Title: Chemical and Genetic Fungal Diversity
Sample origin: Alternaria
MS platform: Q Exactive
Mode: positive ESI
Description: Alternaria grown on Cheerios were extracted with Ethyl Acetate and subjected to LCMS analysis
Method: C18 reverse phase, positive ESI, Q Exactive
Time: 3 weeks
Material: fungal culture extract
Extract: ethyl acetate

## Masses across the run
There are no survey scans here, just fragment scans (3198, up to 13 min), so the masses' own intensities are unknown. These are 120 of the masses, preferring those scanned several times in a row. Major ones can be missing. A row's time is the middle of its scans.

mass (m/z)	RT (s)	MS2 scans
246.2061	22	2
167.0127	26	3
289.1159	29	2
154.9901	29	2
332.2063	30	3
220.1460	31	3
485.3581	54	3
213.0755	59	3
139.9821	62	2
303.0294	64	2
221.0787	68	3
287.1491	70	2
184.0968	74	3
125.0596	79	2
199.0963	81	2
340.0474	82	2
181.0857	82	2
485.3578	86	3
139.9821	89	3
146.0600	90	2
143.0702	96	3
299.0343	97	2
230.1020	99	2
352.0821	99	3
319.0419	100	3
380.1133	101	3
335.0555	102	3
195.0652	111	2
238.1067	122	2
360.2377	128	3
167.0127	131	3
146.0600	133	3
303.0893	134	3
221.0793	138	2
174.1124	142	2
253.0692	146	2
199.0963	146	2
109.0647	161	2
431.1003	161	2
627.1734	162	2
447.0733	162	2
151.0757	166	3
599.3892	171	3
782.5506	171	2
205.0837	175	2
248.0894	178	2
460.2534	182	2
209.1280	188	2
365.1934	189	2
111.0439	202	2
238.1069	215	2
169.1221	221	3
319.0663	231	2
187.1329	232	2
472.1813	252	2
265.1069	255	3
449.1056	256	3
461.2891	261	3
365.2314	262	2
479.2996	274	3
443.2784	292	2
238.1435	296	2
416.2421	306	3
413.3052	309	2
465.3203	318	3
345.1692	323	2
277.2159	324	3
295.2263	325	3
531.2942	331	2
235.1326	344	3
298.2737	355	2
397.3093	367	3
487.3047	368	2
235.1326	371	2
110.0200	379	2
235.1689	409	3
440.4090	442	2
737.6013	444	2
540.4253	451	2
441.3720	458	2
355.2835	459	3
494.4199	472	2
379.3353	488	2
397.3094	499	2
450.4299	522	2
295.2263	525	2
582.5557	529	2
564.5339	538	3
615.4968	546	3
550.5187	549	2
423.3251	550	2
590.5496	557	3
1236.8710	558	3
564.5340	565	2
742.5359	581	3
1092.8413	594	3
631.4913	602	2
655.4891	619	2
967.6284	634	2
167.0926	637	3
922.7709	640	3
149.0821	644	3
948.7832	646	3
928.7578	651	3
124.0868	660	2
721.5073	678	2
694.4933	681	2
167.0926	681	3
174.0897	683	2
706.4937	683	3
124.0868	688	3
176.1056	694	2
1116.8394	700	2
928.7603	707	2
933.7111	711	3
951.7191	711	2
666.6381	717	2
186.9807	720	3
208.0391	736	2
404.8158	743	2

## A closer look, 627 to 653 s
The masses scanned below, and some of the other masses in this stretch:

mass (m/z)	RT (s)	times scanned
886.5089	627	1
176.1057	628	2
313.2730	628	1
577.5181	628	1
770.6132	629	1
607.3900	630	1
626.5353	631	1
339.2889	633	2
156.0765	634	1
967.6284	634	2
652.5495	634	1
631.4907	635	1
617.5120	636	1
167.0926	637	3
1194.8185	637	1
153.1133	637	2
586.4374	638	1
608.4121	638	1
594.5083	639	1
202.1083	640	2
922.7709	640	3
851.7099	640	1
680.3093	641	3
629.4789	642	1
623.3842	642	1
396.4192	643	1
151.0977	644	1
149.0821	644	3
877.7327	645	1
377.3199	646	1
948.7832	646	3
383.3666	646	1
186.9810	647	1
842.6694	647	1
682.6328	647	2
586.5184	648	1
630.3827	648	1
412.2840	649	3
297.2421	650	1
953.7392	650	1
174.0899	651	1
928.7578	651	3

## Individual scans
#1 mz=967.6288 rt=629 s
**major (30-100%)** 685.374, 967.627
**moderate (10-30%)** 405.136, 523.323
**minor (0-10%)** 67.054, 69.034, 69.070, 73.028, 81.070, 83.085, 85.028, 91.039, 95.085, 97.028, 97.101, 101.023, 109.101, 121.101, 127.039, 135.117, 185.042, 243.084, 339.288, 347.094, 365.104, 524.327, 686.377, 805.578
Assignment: Mass differences fit C6H10O5 to 805.578. By mass alone: 97.028 C5H5O2+, 95.085 C7H11+, 91.039 C3H7O3+, 85.028 C4H5O2+. No formula scored well. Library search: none.

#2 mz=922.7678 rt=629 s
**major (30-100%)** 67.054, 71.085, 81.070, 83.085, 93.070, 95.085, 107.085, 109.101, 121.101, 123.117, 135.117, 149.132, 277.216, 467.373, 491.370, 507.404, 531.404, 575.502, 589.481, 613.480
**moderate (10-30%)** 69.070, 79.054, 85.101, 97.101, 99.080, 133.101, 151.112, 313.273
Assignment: Ion formula probably C55H104NO9+.
Annotated peaks:
67.054 = C5H7+
69.070 = C5H9+
71.085 = C5H11+
79.054 = C6H7+
81.070 = C6H9+
83.085 = C6H11+
85.101 = C6H13+
93.070 = C7H9+
95.085 = C7H11+
97.101 = C7H13+
99.080 = C6H11O+
107.085 = C8H11+
109.101 = C8H13+
121.101 = C9H13+
123.117 = C9H15+
133.101 = C10H13+
135.117 = C10H15+
149.132 = C11H17+
151.112 = C10H15O+
277.216 = C18H29O2+
313.273 = C19H37O3+
467.373 = C28H51O5+
507.404 = C31H55O5+
575.502 = C37H67O4+
589.481 = C37H65O5+

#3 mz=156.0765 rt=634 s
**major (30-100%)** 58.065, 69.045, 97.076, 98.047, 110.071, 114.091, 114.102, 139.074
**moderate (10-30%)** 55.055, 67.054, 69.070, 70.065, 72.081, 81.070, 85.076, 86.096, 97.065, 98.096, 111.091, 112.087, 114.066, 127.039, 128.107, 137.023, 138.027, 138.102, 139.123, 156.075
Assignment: [M+H]+ of C6H9N3O2; best candidate, uncertain: histidine, NC(Cc1c[nH]cn1)C(=O)O.
Ranked candidates for C6H9N3O2 [M+H]+:
histidine, NC(Cc1c[nH]cn1)C(=O)O 58%
not listed 42%
Annotated peaks:
55.055 = C4H7+
58.065 = C3H8N+ loss of C3H2N2O2
67.054 = C5H7+ loss of CH3N3O2
69.045 = C3H5N2+ loss of C3H5NO2
69.070 = C5H9+ loss of CHN3O2
70.065 = C4H8N+ loss of C2H2N2O2
72.081 = C4H10N+ loss of C2N2O2
85.076 = C4H9N2+ loss of C2HNO2
97.076 = C5H9N2+ loss of CHNO2
110.071 = C5H8N3+ loss of CH2O2
112.087 = C5H10N3+ loss of CO2
114.066 = C4H8N3O+ loss of C2H2O
139.074 = C6H9N3O+•
156.075 = precursor

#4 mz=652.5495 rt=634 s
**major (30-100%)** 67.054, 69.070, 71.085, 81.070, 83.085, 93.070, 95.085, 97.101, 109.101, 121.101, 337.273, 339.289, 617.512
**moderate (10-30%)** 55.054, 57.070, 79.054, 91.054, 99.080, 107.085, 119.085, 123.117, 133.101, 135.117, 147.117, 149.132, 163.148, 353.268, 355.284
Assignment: Ion formula probably C39H74NO6+.
Annotated peaks:
55.054 = C4H7+
57.070 = C4H9+
67.054 = C5H7+
69.070 = C5H9+
71.085 = C5H11+
79.054 = C6H7+
81.070 = C6H9+
83.085 = C6H11+
91.054 = C7H7+
93.070 = C7H9+
95.085 = C7H11+
97.101 = C7H13+
99.080 = C6H11O+
107.085 = C8H11+
109.101 = C8H13+
119.085 = C9H11+
121.101 = C9H13+
123.117 = C9H15+
133.101 = C10H13+
135.117 = C10H15+
147.117 = C11H15+
149.132 = C11H17+
163.148 = C12H19+
337.273 = C21H37O3+
339.289 = C21H39O3+
353.268 = C21H37O4+
355.284 = C21H39O4+
617.512 = C39H69O5+ loss of H2O + NH3

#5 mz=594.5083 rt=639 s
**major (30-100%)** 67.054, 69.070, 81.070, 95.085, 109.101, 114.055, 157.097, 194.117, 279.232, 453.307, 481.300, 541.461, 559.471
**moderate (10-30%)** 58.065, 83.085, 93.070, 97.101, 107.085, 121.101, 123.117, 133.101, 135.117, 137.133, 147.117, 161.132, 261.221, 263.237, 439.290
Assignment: Ion formula probably C36H68NO5+.
Annotated peaks:
67.054 = C5H7+
69.070 = C5H9+
81.070 = C6H9+
83.085 = C6H11+
93.070 = C7H9+
95.085 = C7H11+
97.101 = C7H13+
107.085 = C8H11+
109.101 = C8H13+
121.101 = C9H13+
123.117 = C9H15+
133.101 = C10H13+
135.117 = C10H15+
137.133 = C10H17+
147.117 = C11H15+
161.132 = C12H17+
194.117 = C11H16NO2+
261.221 = C18H29O+
263.237 = C18H31O+
279.232 = C18H31O2+
541.461 = C36H61O3+ loss of 2 H2O + NH3
559.471 = C36H63O4+ loss of H2O + NH3

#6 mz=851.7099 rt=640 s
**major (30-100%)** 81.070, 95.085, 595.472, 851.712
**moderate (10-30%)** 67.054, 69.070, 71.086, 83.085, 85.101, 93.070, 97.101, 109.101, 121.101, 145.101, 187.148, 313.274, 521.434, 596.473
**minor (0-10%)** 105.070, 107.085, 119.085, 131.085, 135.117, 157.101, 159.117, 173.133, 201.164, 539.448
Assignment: Ion formula probably C55H95O6+.
Annotated peaks:
67.054 = C5H7+
69.070 = C5H9+
71.086 = C5H11+
81.070 = C6H9+
83.085 = C6H11+
85.101 = C6H13+
93.070 = C7H9+
95.085 = C7H11+
97.101 = C7H13+
105.070 = C8H9+
107.085 = C8H11+
109.101 = C8H13+
119.085 = C9H11+
121.101 = C9H13+
131.085 = C10H11+
135.117 = C10H15+
145.101 = C11H13+
157.101 = C12H13+
159.117 = C12H15+
173.133 = C13H17+
187.148 = C14H19+
201.164 = C15H21+
313.274 = C19H37O3+
521.434 = C36H57O2+
595.472 = C39H63O4+
851.712 = precursor

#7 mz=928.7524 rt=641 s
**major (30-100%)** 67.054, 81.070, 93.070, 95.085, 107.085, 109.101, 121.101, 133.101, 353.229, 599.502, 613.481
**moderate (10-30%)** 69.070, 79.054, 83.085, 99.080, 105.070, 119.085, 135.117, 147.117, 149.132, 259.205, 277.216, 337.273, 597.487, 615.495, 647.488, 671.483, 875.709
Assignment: Ion formula probably C55H103NNaO8+. Another ion of the same compound would help confirm this.
Annotated peaks:
67.054 = C5H7+
69.070 = C5H9+
79.054 = C6H7+
81.070 = C6H9+
83.085 = C6H11+
93.070 = C7H9+
95.085 = C7H11+
99.080 = C6H11O+
105.070 = C8H9+
107.085 = C8H11+
109.101 = C8H13+
119.085 = C9H11+
121.101 = C9H13+
133.101 = C10H13+
135.117 = C10H15+
147.117 = C11H15+
149.132 = C11H17+
259.205 = C18H27O+
277.216 = C18H29O2+
337.273 = C21H37O3+
353.229 = C18H34NaO5+
613.481 = C37H66NaO5+
615.495 = C37H68NaO5+
647.488 = C39H67O7+

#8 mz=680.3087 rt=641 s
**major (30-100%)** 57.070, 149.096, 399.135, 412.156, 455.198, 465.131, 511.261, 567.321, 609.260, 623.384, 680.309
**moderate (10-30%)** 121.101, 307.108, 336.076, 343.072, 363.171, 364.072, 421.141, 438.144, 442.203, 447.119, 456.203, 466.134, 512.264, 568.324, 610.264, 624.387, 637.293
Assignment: By mass alone: 149.096 C10H13O+, 121.101 C9H13+, 57.070 C4H9+. No formula scored well. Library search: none.

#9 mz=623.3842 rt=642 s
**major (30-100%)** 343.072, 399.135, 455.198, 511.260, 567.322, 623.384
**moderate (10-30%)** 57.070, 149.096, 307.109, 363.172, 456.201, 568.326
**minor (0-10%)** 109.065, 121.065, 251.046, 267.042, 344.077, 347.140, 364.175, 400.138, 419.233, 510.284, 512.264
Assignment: Mass differences fit C4H8 to 567.322. By mass alone: 149.096 C10H13O+, 121.065 C8H9O+, 57.070 C4H9+. Ranked ion formulas (unconfirmed): C38H56O5P+ 0.09. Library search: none.

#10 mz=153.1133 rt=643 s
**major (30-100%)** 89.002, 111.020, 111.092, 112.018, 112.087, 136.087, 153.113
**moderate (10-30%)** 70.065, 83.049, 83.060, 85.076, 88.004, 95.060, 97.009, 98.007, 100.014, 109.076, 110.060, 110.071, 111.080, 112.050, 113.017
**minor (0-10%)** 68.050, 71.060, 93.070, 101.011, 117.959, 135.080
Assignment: The ion is C7H13N4+.

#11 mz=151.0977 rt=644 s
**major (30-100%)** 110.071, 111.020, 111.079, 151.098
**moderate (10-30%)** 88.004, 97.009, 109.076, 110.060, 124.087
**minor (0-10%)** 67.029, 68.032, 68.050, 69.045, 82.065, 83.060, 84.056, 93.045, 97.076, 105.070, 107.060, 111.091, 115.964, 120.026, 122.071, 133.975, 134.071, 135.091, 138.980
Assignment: Ion formula probably C7H11N4+.

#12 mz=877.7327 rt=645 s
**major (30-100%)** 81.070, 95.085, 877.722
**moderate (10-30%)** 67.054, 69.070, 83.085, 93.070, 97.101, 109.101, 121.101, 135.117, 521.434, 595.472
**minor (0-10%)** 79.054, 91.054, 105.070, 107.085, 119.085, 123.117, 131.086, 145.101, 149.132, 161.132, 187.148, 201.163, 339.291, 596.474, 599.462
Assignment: By mass alone: 161.132 C12H17+, 149.132 C11H17+, 145.101 C11H13+, 135.117 C10H15+, 131.086 C10H11+, 123.117 C9H15+, 121.101 C9H13+, 119.085 C9H11+, 109.101 C8H13+, 107.085 C8H11+, 105.070 C8H9+, 97.101 C7H13+, 95.085 C7H11+, 93.070 C7H9+, 91.054 C7H7+, 83.085 C6H11+, 81.070 C6H9+, 79.054 C6H7+, 69.070 C5H9+, 67.054 C5H7+. Commonly read as 91.054 (benzyl or tropylium), though other structures fit. No formula scored well. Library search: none.

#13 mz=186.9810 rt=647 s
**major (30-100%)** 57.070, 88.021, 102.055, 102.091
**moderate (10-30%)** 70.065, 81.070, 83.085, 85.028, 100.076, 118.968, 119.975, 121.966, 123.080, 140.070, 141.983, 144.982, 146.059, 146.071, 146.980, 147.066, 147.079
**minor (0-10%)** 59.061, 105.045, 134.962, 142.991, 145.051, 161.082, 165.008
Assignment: Reads as inorganic or metal-containing ion. This scan alone may not settle the call.

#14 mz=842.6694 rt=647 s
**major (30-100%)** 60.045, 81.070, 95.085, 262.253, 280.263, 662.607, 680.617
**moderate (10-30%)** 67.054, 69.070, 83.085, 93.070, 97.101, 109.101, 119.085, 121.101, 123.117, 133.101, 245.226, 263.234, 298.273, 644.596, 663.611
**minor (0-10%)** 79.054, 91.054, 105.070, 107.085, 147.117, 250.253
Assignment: Likely the lipid HexCer 42:2;O4 (C48H91NO10, [M+H]+).
Annotated peaks:
60.045 = C2H6NO+
67.054 = C5H7+
69.070 = C5H9+
79.054 = C6H7+
81.070 = C6H9+
83.085 = C6H11+
91.054 = C7H7+
93.070 = C7H9+
95.085 = C7H11+
97.101 = C7H13+
105.070 = C8H9+
107.085 = C8H11+
109.101 = C8H13+
119.085 = C9H11+
121.101 = C9H13+
123.117 = C9H15+
133.101 = C10H13+
147.117 = C11H15+
245.226 = C18H29+
250.253 = C17H32N+
262.253 = C18H32N+
280.263 = C18H34NO+
298.273 = C18H36NO2+
644.596 = C42H78NO3+
662.607 = C42H80NO4+
680.617 = C42H82NO5+

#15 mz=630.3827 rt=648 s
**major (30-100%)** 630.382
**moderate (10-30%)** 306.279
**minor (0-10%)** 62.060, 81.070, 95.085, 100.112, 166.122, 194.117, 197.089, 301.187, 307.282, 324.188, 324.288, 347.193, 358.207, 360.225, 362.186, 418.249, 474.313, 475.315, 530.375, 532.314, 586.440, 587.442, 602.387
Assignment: Ion C31H53N5NaO7+, likely [M+Na]+ of C31H53N5O7; structure open. This scan alone may not settle the call.
Annotated peaks:
62.060 = C2H8NO+
81.070 = C6H9+
95.085 = C7H11+
100.112 = C6H14N+
166.122 = C10H16NO+
194.117 = C11H16NO2+
197.089 = C7H14N2NaO3+
301.187 = C13H25N4O4+
306.279 = C20H36NO+
324.188 = C11H26N5O6+
324.288 = C20H38NO2+
418.249 = C28H34O3+•
602.387 = C30H53N5NaO6+ loss of CO
630.382 = precursor

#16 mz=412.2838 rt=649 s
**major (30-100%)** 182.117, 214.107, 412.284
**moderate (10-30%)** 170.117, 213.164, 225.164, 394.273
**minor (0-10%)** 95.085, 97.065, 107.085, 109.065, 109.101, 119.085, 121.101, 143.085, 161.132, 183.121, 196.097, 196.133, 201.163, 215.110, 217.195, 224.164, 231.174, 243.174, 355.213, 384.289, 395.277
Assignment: The ion is C26H38NO3+. Likely class: Prenol lipids.
Annotated peaks:
95.085 = C7H11+
97.065 = C6H9O+
109.065 = C7H9O+
109.101 = C8H13+
119.085 = C9H11+
143.085 = C11H11+
170.117 = C9H16NO2+
182.117 = C10H16NO2+
196.097 = C10H14NO3+
196.133 = C11H18NO2+
201.163 = C15H21+
213.164 = C16H21+
217.195 = C16H25+
224.164 = C13H22NO2+
225.164 = C17H21+
231.174 = C16H23O+
243.174 = C17H23O+
384.289 = C25H38NO2+ loss of CO
394.273 = C26H36NO2+ loss of H2O
412.284 = precursor

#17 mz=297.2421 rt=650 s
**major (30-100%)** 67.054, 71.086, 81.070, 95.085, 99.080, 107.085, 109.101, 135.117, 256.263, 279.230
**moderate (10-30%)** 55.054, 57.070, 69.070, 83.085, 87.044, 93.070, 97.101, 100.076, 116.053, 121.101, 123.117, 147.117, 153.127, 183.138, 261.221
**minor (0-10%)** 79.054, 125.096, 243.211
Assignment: The ion is C18H33O3+.
Annotated peaks:
55.054 = C4H7+
57.070 = C4H9+
67.054 = C5H7+
69.070 = C5H9+
71.086 = C5H11+
79.054 = C6H7+
81.070 = C6H9+
83.085 = C6H11+
87.044 = C4H7O2+
93.070 = C7H9+
95.085 = C7H11+
97.101 = C7H13+
99.080 = C6H11O+
107.085 = C8H11+
109.101 = C8H13+
121.101 = C9H13+
123.117 = C9H15+
125.096 = C8H13O+
135.117 = C10H15+
147.117 = C11H15+
153.127 = C10H17O+
183.138 = C11H19O2+
243.211 = C18H27+ loss of 3 H2O
261.221 = C18H29O+ loss of 2 H2O

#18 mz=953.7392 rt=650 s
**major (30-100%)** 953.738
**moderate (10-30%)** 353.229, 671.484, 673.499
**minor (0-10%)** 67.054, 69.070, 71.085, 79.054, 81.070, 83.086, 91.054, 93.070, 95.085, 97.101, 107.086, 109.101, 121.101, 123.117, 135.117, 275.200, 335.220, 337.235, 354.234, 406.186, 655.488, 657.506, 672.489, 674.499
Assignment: Ion formula probably C57H102NaO9+.
Annotated peaks:
67.054 = C5H7+
69.070 = C5H9+
71.085 = C5H11+
79.054 = C6H7+
81.070 = C6H9+
83.086 = C6H11+
91.054 = C7H7+
93.070 = C7H9+
95.085 = C7H11+
97.101 = C7H13+
107.086 = C8H11+
109.101 = C8H13+
121.101 = C9H13+
123.117 = C9H15+
135.117 = C10H15+
275.200 = C18H27O2+
337.235 = C18H34NaO4+
353.229 = C18H34NaO5+
655.488 = C39H68NaO6+
671.484 = C39H68NaO7+
673.499 = C39H70NaO7+
953.738 = precursor

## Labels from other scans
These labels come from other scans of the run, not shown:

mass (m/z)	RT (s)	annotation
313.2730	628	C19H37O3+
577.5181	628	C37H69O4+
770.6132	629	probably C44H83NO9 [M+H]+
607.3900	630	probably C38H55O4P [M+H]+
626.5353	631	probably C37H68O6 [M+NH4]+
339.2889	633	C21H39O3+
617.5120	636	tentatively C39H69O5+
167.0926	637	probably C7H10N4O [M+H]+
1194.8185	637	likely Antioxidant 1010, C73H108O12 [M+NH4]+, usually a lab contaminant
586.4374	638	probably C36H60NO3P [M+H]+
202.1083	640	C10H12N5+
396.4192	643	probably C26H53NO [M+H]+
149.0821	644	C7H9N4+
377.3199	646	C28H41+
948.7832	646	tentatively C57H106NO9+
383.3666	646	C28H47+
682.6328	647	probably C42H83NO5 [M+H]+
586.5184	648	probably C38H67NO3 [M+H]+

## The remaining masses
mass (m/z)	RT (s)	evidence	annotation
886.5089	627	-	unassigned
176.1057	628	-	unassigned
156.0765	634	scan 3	tentatively histidine, C6H9N3O2 [M+H]+
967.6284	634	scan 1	unassigned
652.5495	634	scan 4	tentatively C39H74NO6+
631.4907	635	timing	probably [M+Na]+ of the molecule that gives 626.5353 (C37H68O6)
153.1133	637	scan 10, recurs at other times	probably C7H13N4+ (perhaps background, or a peak's tail)
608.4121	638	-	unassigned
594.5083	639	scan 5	tentatively C36H68NO5+
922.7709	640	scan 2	tentatively C55H104NO9+
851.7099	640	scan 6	tentatively C55H95O6+
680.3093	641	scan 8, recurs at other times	unassigned (perhaps background, or a peak's tail)
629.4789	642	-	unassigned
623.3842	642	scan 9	unassigned
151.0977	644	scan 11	tentatively C7H11N4+
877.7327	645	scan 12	unassigned
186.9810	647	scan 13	probably an inorganic or metal-containing ion
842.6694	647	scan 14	likely HexCer 42:2;O4, C48H91NO10 [M+H]+
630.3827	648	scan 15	probably C31H53N5O7 [M+Na]+
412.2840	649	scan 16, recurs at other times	C26H38NO3+ (perhaps background, or a peak's tail)
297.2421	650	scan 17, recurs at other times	C18H33O3+ (perhaps background, or a peak's tail)
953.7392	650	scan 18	tentatively C57H102NaO9+
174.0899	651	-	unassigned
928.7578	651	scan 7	tentatively C55H103NNaO8+

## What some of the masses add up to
- At 631 s, 2 masses probably come from one molecule, C37H68O6: 626.5353 [M+NH4]+ and 631.4907 [M+Na]+.